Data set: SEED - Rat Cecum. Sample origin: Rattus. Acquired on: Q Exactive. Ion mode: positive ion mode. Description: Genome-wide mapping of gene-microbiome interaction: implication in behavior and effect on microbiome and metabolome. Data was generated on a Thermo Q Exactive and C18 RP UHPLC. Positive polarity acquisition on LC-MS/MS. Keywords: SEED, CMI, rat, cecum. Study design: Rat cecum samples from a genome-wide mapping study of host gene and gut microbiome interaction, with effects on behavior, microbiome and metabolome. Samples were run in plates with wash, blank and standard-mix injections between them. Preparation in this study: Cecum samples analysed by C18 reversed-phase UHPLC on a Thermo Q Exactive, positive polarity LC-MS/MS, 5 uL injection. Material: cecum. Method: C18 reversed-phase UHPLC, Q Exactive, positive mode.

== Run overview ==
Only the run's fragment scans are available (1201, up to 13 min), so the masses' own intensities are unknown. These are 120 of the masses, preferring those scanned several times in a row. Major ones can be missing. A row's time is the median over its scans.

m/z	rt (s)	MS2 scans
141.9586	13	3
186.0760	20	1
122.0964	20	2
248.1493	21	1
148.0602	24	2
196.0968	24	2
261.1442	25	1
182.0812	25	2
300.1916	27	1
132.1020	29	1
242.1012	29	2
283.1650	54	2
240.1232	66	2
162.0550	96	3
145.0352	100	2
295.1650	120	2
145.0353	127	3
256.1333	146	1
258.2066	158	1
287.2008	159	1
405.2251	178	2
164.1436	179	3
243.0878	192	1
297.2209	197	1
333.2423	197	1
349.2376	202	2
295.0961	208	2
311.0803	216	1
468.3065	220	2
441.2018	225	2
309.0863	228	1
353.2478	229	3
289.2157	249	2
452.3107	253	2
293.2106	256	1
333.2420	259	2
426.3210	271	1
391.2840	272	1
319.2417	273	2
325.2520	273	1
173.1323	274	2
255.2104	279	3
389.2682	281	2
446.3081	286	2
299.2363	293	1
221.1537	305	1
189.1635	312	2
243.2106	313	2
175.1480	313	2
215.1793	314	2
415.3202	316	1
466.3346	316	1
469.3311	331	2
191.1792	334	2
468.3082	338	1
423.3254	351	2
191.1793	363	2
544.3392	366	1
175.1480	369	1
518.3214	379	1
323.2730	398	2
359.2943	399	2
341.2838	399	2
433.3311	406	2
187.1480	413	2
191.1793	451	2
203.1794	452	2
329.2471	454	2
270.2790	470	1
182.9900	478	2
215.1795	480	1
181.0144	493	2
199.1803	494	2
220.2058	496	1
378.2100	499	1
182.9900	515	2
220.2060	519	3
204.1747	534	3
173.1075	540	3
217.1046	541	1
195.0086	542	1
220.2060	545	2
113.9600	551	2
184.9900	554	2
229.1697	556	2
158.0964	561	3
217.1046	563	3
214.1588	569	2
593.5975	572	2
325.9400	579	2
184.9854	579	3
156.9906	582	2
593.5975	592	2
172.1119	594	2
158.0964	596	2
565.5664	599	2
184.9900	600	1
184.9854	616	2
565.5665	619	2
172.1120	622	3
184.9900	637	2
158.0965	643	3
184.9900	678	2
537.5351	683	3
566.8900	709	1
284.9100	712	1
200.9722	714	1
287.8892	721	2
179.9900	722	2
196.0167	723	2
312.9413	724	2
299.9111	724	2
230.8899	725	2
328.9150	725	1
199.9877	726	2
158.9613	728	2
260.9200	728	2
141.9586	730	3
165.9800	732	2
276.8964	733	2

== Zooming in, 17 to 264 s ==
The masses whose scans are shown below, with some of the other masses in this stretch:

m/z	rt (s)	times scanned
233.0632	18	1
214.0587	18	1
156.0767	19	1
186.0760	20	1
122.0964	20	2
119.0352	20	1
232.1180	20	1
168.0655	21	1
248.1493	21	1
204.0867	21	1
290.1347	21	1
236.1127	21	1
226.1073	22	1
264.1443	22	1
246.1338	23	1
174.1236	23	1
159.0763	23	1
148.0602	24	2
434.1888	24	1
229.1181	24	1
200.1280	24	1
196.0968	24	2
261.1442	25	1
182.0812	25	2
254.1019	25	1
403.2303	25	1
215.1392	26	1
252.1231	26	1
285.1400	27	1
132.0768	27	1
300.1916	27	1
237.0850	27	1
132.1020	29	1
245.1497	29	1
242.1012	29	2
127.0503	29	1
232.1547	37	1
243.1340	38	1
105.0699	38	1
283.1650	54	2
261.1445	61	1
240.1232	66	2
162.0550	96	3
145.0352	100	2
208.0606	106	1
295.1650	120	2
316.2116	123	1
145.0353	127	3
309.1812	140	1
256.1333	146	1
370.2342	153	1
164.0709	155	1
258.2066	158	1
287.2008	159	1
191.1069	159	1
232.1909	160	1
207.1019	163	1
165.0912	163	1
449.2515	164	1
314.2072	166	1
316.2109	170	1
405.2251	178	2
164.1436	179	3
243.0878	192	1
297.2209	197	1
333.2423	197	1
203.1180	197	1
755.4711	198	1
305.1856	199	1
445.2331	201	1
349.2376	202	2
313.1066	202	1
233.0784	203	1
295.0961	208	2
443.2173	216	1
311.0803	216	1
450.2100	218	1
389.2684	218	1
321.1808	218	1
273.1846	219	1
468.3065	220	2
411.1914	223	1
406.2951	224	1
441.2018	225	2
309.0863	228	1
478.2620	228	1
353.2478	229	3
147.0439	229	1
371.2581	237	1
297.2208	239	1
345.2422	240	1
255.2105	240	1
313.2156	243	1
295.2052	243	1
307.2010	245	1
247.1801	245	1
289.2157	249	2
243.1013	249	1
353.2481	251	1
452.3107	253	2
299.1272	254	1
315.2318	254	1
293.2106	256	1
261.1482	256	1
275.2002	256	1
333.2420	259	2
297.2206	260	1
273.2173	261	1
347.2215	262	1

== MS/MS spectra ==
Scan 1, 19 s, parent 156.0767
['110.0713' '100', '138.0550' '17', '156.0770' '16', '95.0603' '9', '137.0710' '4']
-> Assigned ions: 110.0713 C5H8N3+, 95.0603 C5H7N2+. Composition C6H10N3O2+; not identified further. Class: Carboxylic acids and derivatives. Possibly formed in the source.

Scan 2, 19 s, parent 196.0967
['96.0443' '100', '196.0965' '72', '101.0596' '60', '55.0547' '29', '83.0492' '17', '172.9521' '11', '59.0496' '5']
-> Fragments: 101.0596 C5H9O2+, 96.0443 C5H6NO+. Composition C10H14NO3+; not identified further.
Candidates for C10H13NO3 [M+H]+, with the chance of each:
5-(4-oxo-1-pyridinyl)pentanoic acid, O=C(O)CCCCn1ccc(=O)cc1 7%
O=C([O-])CCCC[n+]1cccc(O)c1 (in silico) 3%
other 90%

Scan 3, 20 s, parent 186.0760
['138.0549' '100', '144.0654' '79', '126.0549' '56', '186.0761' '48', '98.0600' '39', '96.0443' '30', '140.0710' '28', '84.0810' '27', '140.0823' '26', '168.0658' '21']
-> Assigned ions: 144.0654 C6H10NO3+, 138.0549 C7H8NO2+. Composition C8H12NO4+; not identified further.

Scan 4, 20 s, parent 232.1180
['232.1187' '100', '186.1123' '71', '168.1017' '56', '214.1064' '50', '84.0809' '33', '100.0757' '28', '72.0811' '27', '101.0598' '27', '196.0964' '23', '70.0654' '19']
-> Assigned product ions: 214.1064 C10H16NO4+, 186.1123 C9H16NO3+, 168.1017 C9H14NO2+. Composition C10H18NO5+; not identified further. Class: Carboxylic acids and derivatives.
Candidates, with the chance of each:
CC(C)C(NCC(=O)C(O)C(O)CO)C(=O)O as [M+H-H2O]+ 8%
CC(C)C(C(=O)O)N1CC(O)CC1C(=O)O as [M+H]+ 5%
other 87%

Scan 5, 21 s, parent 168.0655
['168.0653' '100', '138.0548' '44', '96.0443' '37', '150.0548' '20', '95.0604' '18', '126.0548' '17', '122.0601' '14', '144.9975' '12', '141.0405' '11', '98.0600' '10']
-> Fragments: 138.0548 C7H8NO2+, 96.0443 C5H6NO+. Composition C8H10NO3+; not identified further.

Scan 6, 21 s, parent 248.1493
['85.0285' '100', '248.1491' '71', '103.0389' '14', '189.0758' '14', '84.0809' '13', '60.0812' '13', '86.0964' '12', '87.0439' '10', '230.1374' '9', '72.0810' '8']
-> Peaks explained: 189.0758 C8H13O5+, 103.0389 C4H7O3+, 85.0285 C4H5O2+. CAR 4:0;O, C11H21NO5, [M+H]+; acylcarnitine by its class-specific fragments.

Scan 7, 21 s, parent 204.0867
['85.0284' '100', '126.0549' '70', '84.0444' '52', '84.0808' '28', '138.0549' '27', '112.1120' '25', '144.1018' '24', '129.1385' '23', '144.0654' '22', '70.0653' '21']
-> Assigned ions: 126.0549 C6H8NO2+, 85.0284 C4H5O2+, 84.0808 C5H10N+, 84.0444 C4H6NO+. Composition C8H14NO5+; not identified further.

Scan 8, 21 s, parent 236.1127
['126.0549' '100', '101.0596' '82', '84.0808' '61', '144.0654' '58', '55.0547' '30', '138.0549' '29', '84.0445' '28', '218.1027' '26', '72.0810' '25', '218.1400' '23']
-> Peaks explained: 126.0549 C6H8NO2+, 101.0596 C5H9O2+. Ion C9H18NO6+, likely [M+H]+ of C9H17NO6; structure open.
Candidates for C9H17NO6 [M+H]+, with the chance of each:
CCC(=O)NC1C(O)OC(CO)C(O)C1O 18%
COC1C(O)C(CO)OC(O)C1NC(C)=O 10%
COC1C(CO)OC(O)C(NC(C)=O)C1O 4%
CCC(=O)NC(C=O)C(O)C(O)C(O)CO 3%
other 65%

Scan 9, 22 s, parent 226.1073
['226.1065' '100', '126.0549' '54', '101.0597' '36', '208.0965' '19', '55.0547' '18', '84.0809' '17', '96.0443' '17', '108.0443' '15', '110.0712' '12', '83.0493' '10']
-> Fragments: 126.0549 C6H8NO2+, 101.0597 C5H9O2+. Ion C11H16NO4+, likely [M+H]+ of C11H15NO4; structure open.

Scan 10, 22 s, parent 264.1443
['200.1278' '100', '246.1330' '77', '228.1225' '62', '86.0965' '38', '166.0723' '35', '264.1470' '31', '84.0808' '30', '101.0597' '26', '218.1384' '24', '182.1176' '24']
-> Peaks explained: 246.1330 C11H20NO5+, 228.1225 C11H18NO4+, 200.1278 C10H18NO3+, 101.0597 C5H9O2+, 86.0965 C5H12N+, 84.0808 C5H10N+. Ion C11H22NO6+, likely [M+H]+ of C11H21NO6; structure open. Class: Carboxylic acids and derivatives.

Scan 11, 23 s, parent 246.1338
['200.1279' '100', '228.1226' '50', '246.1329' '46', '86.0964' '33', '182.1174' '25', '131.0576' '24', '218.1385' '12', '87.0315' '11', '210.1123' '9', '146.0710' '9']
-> Appears at about the same time as scan 10, and the two masses fit one molecule, C11H21NO6, as [M+H]+ there and [M+H-H2O]+ here. The ion is then C11H20NO5+.

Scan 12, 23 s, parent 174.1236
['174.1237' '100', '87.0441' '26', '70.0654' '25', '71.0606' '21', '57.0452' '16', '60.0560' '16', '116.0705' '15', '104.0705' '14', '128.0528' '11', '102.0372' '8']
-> Assigned ions: 87.0441 C4H7O2+, 70.0654 C4H8N+. Ion C7H16N3O2+, likely [M+H]+ of C7H15N3O2; structure open. Class: Carboxylic acids and derivatives.
Candidates for C7H15N3O2 [M+H]+, with the chance of each:
CN=C(NC)NCCCC(=O)O (in silico) 21%
other 79%

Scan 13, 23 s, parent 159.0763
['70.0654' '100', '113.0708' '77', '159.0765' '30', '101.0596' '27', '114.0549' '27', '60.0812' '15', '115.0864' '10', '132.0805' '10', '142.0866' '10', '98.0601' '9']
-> Assigned product ions: 113.0708 C5H9N2O+, 70.0654 C4H8N+. Composition C6H11N2O3+; not identified further. Class: Carboxylic acids and derivatives.

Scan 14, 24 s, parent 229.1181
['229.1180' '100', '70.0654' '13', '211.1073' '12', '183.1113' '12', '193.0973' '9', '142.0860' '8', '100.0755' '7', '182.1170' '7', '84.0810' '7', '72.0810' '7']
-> Composition C10H17N2O4+; not identified further.

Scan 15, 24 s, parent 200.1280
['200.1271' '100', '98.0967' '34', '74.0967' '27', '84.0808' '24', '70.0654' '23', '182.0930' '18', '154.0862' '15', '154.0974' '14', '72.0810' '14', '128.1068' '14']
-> Fragments: 154.0862 C8H12NO2+, 98.0967 C6H12N+, 84.0808 C5H10N+, 74.0967 C4H12N+, 72.0810 C4H10N+, 70.0654 C4H8N+. Composition C10H18NO3+; not identified further.

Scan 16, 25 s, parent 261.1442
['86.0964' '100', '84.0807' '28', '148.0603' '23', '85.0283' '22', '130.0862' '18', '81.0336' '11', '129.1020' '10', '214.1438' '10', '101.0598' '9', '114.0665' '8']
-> Assigned ions: 148.0603 C5H10NO4+, 130.0862 C6H12NO2+, 129.1020 C6H13N2O+, 86.0964 C5H12N+, 85.0283 C4H5O2+, 84.0807 C5H10N+. Formula C11H20N2O5, ion [M+H]+. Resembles Leu-Glu (CC(C)CC(N)C(=O)NC(CCC(=O)O)C(=O)O) but not peak for peak; possibly an isomer.

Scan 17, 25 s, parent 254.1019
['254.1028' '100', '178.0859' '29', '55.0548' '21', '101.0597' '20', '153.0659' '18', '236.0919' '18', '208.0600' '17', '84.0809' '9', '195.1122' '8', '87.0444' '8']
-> Assigned ions: 178.0859 C10H12NO2+, 55.0548 C4H7+. Ion C12H16NO5+, likely [M+H]+ of C12H15NO5; structure open.

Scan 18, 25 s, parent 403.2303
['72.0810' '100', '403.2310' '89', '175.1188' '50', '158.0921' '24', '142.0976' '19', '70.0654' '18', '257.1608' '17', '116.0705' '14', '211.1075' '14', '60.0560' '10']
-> Fragments: 175.1188 C6H15N4O2+, 158.0921 C6H12N3O2+, 142.0976 C6H12N3O+, 72.0810 C4H10N+. Ion C16H31N6O6+, likely [M+H]+ of C16H30N6O6; structure open. Class: Polypeptides.

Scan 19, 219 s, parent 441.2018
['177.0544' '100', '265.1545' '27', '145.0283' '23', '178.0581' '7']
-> Assigned ions: 265.1545 C14H21N2O3+, 177.0544 C10H9O3+, 145.0283 C9H5O2+. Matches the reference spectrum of Diferuloyl putrescine. Formula C24H28N2O6, ion [M+H]+, structure COc1cc(C=CC(=O)NCCCCNC(=O)C=Cc2ccc(O)c(OC)c2)ccc1O. Belongs to Benzenoids > Phenols.

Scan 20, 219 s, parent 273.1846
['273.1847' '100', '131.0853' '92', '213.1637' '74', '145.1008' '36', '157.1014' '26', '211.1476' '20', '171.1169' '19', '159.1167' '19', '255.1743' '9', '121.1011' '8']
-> Fragments: 213.1637 C16H21+, 157.1014 C12H13+, 145.1008 C11H13+, 131.0853 C10H11+. Composition C18H25O2+; not identified further.

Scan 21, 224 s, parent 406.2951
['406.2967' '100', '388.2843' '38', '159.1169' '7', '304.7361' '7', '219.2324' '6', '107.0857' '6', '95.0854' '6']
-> Fragments: 388.2843 C24H38NO3+, 159.1169 C12H15+, 107.0857 C8H11+, 95.0854 C7H11+. Composition C24H40NO4+; not identified further.
Candidates for C24H39NO4 [M+H]+, with the chance of each:
CCCCCC1CCC2CC(C)CCC2C1(C)C(O)=C1C(=O)NC(C(C)O)C1=O 9%
CC(C)C1CCCC(C(O)C=CC2C(O)CC3C2CC2CCCC(C(=O)O)N23)C1 5%
other 86%

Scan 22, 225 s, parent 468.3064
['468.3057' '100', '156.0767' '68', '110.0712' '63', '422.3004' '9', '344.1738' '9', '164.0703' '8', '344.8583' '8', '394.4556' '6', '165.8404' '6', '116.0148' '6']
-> Peaks explained: 422.3004 C23H40N3O4+, 164.0703 C9H10NO2+, 156.0767 C6H10N3O2+, 110.0712 C5H8N3+. Ion C24H42N3O6+, likely [M+H]+ of C24H41N3O6; structure open. Class: Carboxylic acids and derivatives.

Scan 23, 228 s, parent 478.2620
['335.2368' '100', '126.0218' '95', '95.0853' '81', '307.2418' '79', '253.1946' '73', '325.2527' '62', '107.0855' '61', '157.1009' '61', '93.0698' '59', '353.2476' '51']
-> Assigned product ions: 335.2368 C24H31O+, 126.0218 C2H8NO3S+. Composition C26H40NO5S+; not identified further. Class: Steroids and steroid derivatives.

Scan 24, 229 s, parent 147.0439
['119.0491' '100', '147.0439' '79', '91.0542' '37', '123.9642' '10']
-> Assigned product ions: 119.0491 C8H7O+, 91.0542 C7H7+. Composition C9H7O2+; not identified further.

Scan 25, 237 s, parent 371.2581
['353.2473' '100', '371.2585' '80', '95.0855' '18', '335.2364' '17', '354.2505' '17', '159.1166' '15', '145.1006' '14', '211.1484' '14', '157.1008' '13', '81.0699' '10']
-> Assigned product ions: 353.2473 C24H33O2+, 335.2364 C24H31O+, 95.0855 C7H11+. Composition C24H35O3+; not identified further. Class: Steroids and steroid derivatives.

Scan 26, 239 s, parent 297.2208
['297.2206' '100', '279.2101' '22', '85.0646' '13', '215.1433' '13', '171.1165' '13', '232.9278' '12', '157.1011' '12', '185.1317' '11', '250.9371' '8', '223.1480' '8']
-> Peaks explained: 279.2101 C21H27+, 215.1433 C15H19O+, 185.1317 C14H17+, 171.1165 C13H15+, 157.1011 C12H13+, 85.0646 C5H9O+. Composition C21H29O+; not identified further. Class: Steroids and steroid derivatives.
Candidates, with the chance of each:
CC(=O)C1CCC2C3=CC=C4C=CCCC4(C)C3CCC12C as [M+H]+ 34%
7-Dehydropregnenolone, CC(=O)C1CCC2C3=CC=C4CC(O)CCC4(C)C3CCC12C as [M+H-H2O]+ 18%
other 48%

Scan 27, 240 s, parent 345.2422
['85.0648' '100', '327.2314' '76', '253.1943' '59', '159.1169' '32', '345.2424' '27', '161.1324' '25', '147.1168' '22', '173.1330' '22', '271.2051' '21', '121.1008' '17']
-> Fragments: 327.2314 C22H31O2+, 253.1943 C19H25+, 85.0648 C5H9O+. Composition C22H33O3+; not identified further. Class: Steroids and steroid derivatives.

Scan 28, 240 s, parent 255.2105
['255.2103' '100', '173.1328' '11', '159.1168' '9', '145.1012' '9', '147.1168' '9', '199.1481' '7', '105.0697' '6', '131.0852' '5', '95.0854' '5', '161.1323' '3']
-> Assigned ions: 173.1328 C13H17+, 159.1168 C12H15+, 147.1168 C11H15+, 145.1012 C11H13+. Composition C19H27+; not identified further. Class: Steroids and steroid derivatives.
Candidates for C19H30O2 [M+H-2H2O]+, with the chance of each:
CC12C=CCC1C1C(O)CC3CC(O)CCC3(C)C1CC2 10%
other 90%

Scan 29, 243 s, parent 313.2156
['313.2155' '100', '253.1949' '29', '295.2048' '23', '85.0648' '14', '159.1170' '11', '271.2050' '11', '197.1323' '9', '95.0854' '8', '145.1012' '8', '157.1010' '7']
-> Peaks explained: 295.2048 C21H27O+, 271.2050 C19H27O+, 253.1949 C19H25+, 197.1323 C15H17+, 159.1170 C12H15+, 85.0648 C5H9O+. Composition C21H29O2+; not identified further.

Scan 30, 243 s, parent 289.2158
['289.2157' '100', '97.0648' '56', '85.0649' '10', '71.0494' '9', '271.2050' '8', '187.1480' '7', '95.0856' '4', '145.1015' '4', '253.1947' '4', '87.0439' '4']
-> Fragment formulas: 271.2050 C19H27O+, 187.1480 C14H19+, 97.0648 C6H9O+, 95.0856 C7H11+, 85.0649 C5H9O+, 71.0494 C4H7O+. Composition C19H29O2+; not identified further.

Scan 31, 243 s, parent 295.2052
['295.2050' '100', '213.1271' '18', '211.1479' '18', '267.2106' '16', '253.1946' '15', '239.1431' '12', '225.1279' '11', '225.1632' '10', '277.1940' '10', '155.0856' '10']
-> Fragment formulas: 267.2106 C20H27+, 213.1271 C15H17O+, 211.1479 C16H19+. Composition C21H27O+; not identified further.

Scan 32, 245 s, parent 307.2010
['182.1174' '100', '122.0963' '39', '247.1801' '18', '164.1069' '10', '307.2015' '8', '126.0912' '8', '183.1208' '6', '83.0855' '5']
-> Fragment formulas: 247.1801 C15H23N2O+, 182.1174 C10H16NO2+, 164.1069 C10H14NO+, 126.0912 C7H12NO+, 122.0963 C8H12N+, 83.0855 C6H11+. Ion formula probably C17H27N2O3+.

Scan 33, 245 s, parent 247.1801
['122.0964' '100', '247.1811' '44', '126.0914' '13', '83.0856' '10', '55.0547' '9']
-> Assigned product ions: 126.0914 C7H12NO+, 122.0964 C8H12N+, 83.0856 C6H11+. Composition C15H23N2O+; not identified further.

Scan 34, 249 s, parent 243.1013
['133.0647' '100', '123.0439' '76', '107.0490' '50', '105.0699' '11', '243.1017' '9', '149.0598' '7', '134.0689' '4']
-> Characteristic ions: 107.0490 hydroxybenzyl. Neutral formula C15H14O3 ([M+H]+); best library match Equol, SMILES Oc1ccc(C2COc3cc(O)ccc3C2)cc1.

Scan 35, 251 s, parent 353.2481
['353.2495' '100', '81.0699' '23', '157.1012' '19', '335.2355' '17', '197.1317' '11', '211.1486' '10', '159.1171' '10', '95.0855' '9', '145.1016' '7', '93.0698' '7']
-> Peaks explained: 197.1317 C15H17+, 157.1012 C12H13+, 81.0699 C6H9+. Composition C24H33O2+; not identified further. Class: Steroids and steroid derivatives.

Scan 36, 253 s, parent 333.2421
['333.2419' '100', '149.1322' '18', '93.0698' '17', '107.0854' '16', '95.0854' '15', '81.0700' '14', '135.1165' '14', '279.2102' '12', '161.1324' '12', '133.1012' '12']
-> Fragment formulas: 149.1322 C11H17+, 93.0698 C7H9+. Composition C21H33O3+; not identified further.

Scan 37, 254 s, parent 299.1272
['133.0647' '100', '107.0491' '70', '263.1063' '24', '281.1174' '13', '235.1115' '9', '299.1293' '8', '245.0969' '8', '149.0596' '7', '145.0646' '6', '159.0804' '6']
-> Losses: H4O2 (two waters) to 263.1063. [M+H]+, C18H18O4, C1OC(=O)C(Cc2cccc(O)c2)C1Cc1cccc(O)c1, Enterolactone [level 2]. Compound class: Lignans, neolignans and related compounds / Furanoid lignans.

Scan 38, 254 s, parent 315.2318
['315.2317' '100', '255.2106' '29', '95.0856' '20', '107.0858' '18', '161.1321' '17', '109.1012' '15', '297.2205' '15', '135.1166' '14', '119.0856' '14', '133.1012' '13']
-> Assigned product ions: 297.2205 C21H29O+, 255.2106 C19H27+, 161.1321 C12H17+, 109.1012 C8H13+, 107.0858 C8H11+, 95.0856 C7H11+. Composition C21H31O2+; not identified further.

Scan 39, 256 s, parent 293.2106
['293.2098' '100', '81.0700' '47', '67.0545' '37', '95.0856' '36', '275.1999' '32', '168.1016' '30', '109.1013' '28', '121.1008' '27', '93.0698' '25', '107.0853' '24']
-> Assigned product ions: 95.0856 C7H11+, 81.0700 C6H9+, 67.0545 C5H7+. Composition C18H29O3+; not identified further.

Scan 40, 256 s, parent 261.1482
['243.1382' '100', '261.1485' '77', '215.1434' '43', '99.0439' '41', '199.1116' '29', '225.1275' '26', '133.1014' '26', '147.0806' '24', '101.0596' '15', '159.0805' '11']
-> Assigned product ions: 243.1382 C16H19O2+, 225.1275 C16H17O+, 215.1434 C15H19O+, 199.1116 C14H15O+, 133.1014 C10H13+, 99.0439 C5H7O2+. Composition C16H21O3+; not identified further.

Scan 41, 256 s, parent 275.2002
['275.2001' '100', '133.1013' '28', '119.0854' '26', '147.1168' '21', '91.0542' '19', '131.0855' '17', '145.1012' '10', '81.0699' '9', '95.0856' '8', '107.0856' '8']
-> Peaks explained: 133.1013 C10H13+, 119.0854 C9H11+. Composition C18H27O2+; not identified further. Class: Fatty Acyls.

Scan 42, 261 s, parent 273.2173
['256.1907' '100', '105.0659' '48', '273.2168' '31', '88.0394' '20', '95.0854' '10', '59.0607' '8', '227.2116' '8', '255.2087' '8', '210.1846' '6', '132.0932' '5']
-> Assigned product ions: 256.1907 C14H26NO3+, 105.0659 C3H9N2O2+, 95.0854 C7H11+, 88.0394 C3H6NO2+. Ion C14H29N2O3+, likely [M+H]+ of C14H28N2O3; structure open. Class: Carboxylic acids and derivatives.

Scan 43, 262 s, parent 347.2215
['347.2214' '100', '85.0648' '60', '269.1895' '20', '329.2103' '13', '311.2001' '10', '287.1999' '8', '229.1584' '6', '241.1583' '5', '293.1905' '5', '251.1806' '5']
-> Assigned ions: 329.2103 C21H29O3+, 311.2001 C21H27O2+, 287.1999 C19H27O2+, 269.1895 C19H25O+, 229.1584 C16H21O+, 85.0648 C5H9O+. Composition C21H31O4+; not identified further.

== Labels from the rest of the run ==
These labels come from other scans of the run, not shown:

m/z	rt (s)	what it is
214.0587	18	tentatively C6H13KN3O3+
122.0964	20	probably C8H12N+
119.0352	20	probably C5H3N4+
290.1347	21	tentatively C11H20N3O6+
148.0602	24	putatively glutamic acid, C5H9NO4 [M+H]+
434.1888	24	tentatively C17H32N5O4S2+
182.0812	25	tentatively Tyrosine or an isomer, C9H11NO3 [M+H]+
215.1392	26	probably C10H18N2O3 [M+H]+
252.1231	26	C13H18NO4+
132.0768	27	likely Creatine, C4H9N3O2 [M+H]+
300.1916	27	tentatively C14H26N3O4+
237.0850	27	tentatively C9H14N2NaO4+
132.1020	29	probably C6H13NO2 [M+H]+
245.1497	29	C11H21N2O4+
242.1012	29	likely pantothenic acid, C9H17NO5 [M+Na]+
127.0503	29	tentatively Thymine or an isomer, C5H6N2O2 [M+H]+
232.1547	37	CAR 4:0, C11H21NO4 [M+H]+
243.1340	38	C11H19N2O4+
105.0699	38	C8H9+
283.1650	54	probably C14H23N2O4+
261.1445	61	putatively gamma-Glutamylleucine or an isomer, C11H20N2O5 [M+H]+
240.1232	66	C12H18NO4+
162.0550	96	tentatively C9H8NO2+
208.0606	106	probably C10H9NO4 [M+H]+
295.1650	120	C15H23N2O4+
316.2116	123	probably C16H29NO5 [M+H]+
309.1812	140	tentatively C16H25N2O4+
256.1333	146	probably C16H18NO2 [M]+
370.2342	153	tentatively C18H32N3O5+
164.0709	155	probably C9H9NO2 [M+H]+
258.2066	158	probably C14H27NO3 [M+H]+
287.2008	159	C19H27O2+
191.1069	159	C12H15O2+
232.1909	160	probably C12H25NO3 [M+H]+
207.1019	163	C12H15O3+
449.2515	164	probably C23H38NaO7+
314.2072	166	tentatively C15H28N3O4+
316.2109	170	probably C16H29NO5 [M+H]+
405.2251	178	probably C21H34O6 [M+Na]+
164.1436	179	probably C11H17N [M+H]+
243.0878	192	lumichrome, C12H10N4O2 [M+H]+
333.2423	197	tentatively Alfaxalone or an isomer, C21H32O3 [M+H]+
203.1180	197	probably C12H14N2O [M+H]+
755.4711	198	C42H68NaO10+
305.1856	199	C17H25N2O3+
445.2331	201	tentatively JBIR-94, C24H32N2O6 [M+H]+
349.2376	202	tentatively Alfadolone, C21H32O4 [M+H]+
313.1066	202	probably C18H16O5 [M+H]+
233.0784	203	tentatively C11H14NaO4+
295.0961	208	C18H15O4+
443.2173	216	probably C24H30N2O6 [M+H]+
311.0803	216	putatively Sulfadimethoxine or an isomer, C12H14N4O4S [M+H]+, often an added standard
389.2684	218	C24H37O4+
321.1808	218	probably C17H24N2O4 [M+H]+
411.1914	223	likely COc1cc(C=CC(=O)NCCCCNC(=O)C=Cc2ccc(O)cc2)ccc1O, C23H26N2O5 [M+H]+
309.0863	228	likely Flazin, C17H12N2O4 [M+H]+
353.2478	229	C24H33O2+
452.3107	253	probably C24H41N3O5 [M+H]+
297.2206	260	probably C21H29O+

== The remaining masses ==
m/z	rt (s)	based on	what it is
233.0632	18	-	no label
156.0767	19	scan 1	C6H10N3O2+
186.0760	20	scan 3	C8H12NO4+
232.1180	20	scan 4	C10H18NO5+
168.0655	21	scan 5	C8H10NO3+
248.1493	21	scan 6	CAR 4:0;O, C11H21NO5 [M+H]+
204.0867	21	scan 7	C8H14NO5+
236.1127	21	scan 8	probably C9H17NO6 [M+H]+
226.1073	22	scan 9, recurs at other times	probably C11H15NO4 [M+H]+ (perhaps background, or a peak's tail)
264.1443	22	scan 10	probably C11H21NO6 [M+H]+
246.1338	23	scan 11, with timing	probably [M+H-H2O]+ of the molecule that gives 264.1443 (C11H21NO6)
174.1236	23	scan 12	probably C7H15N3O2 [M+H]+
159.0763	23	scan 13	C6H11N2O3+
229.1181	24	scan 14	C10H17N2O4+
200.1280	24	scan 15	C10H18NO3+
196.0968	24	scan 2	C10H14NO3+
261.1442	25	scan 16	tentatively Leu-Glu or an isomer, C11H20N2O5 [M+H]+
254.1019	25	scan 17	probably C12H15NO5 [M+H]+
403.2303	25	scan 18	probably C16H30N6O6 [M+H]+
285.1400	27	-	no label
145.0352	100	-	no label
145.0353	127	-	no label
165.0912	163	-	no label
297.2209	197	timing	probably [M+H-2H2O]+ of the molecule that gives 333.2423 (tentatively Alfaxalone or an isomer)
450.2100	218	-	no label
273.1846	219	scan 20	C18H25O2+
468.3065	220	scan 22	probably C24H41N3O6 [M+H]+
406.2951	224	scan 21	C24H40NO4+
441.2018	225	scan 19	putatively Diferuloyl putrescine, C24H28N2O6 [M+H]+
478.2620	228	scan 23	C26H40NO5S+
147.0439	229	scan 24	C9H7O2+
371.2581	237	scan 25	C24H35O3+
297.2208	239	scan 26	C21H29O+
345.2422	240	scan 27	C22H33O3+
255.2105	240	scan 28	C19H27+
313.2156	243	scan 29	C21H29O2+
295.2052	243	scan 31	C21H27O+
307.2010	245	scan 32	tentatively C17H27N2O3+
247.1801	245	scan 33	C15H23N2O+
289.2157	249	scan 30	C19H29O2+
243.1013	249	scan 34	putatively Equol, C15H14O3 [M+H]+
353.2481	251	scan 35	C24H33O2+
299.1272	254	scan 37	putatively Enterolactone, C18H18O4 [M+H]+
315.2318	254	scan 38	C21H31O2+
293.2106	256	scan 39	C18H29O3+
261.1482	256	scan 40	C16H21O3+
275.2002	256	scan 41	C18H27O2+
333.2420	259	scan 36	C21H33O3+
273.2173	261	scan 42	probably C14H28N2O3 [M+H]+
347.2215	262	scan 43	C21H31O4+

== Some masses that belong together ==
- At 22 s, 2 masses probably come from one molecule, C11H21NO6: 264.1443 [M+H]+ and 246.1338 [M+H-H2O]+.
- At 197 s, 2 masses probably come from one molecule, tentatively Alfaxalone or an isomer (C21H32O3): 333.2423 [M+H]+ and 297.2209 [M+H-2H2O]+.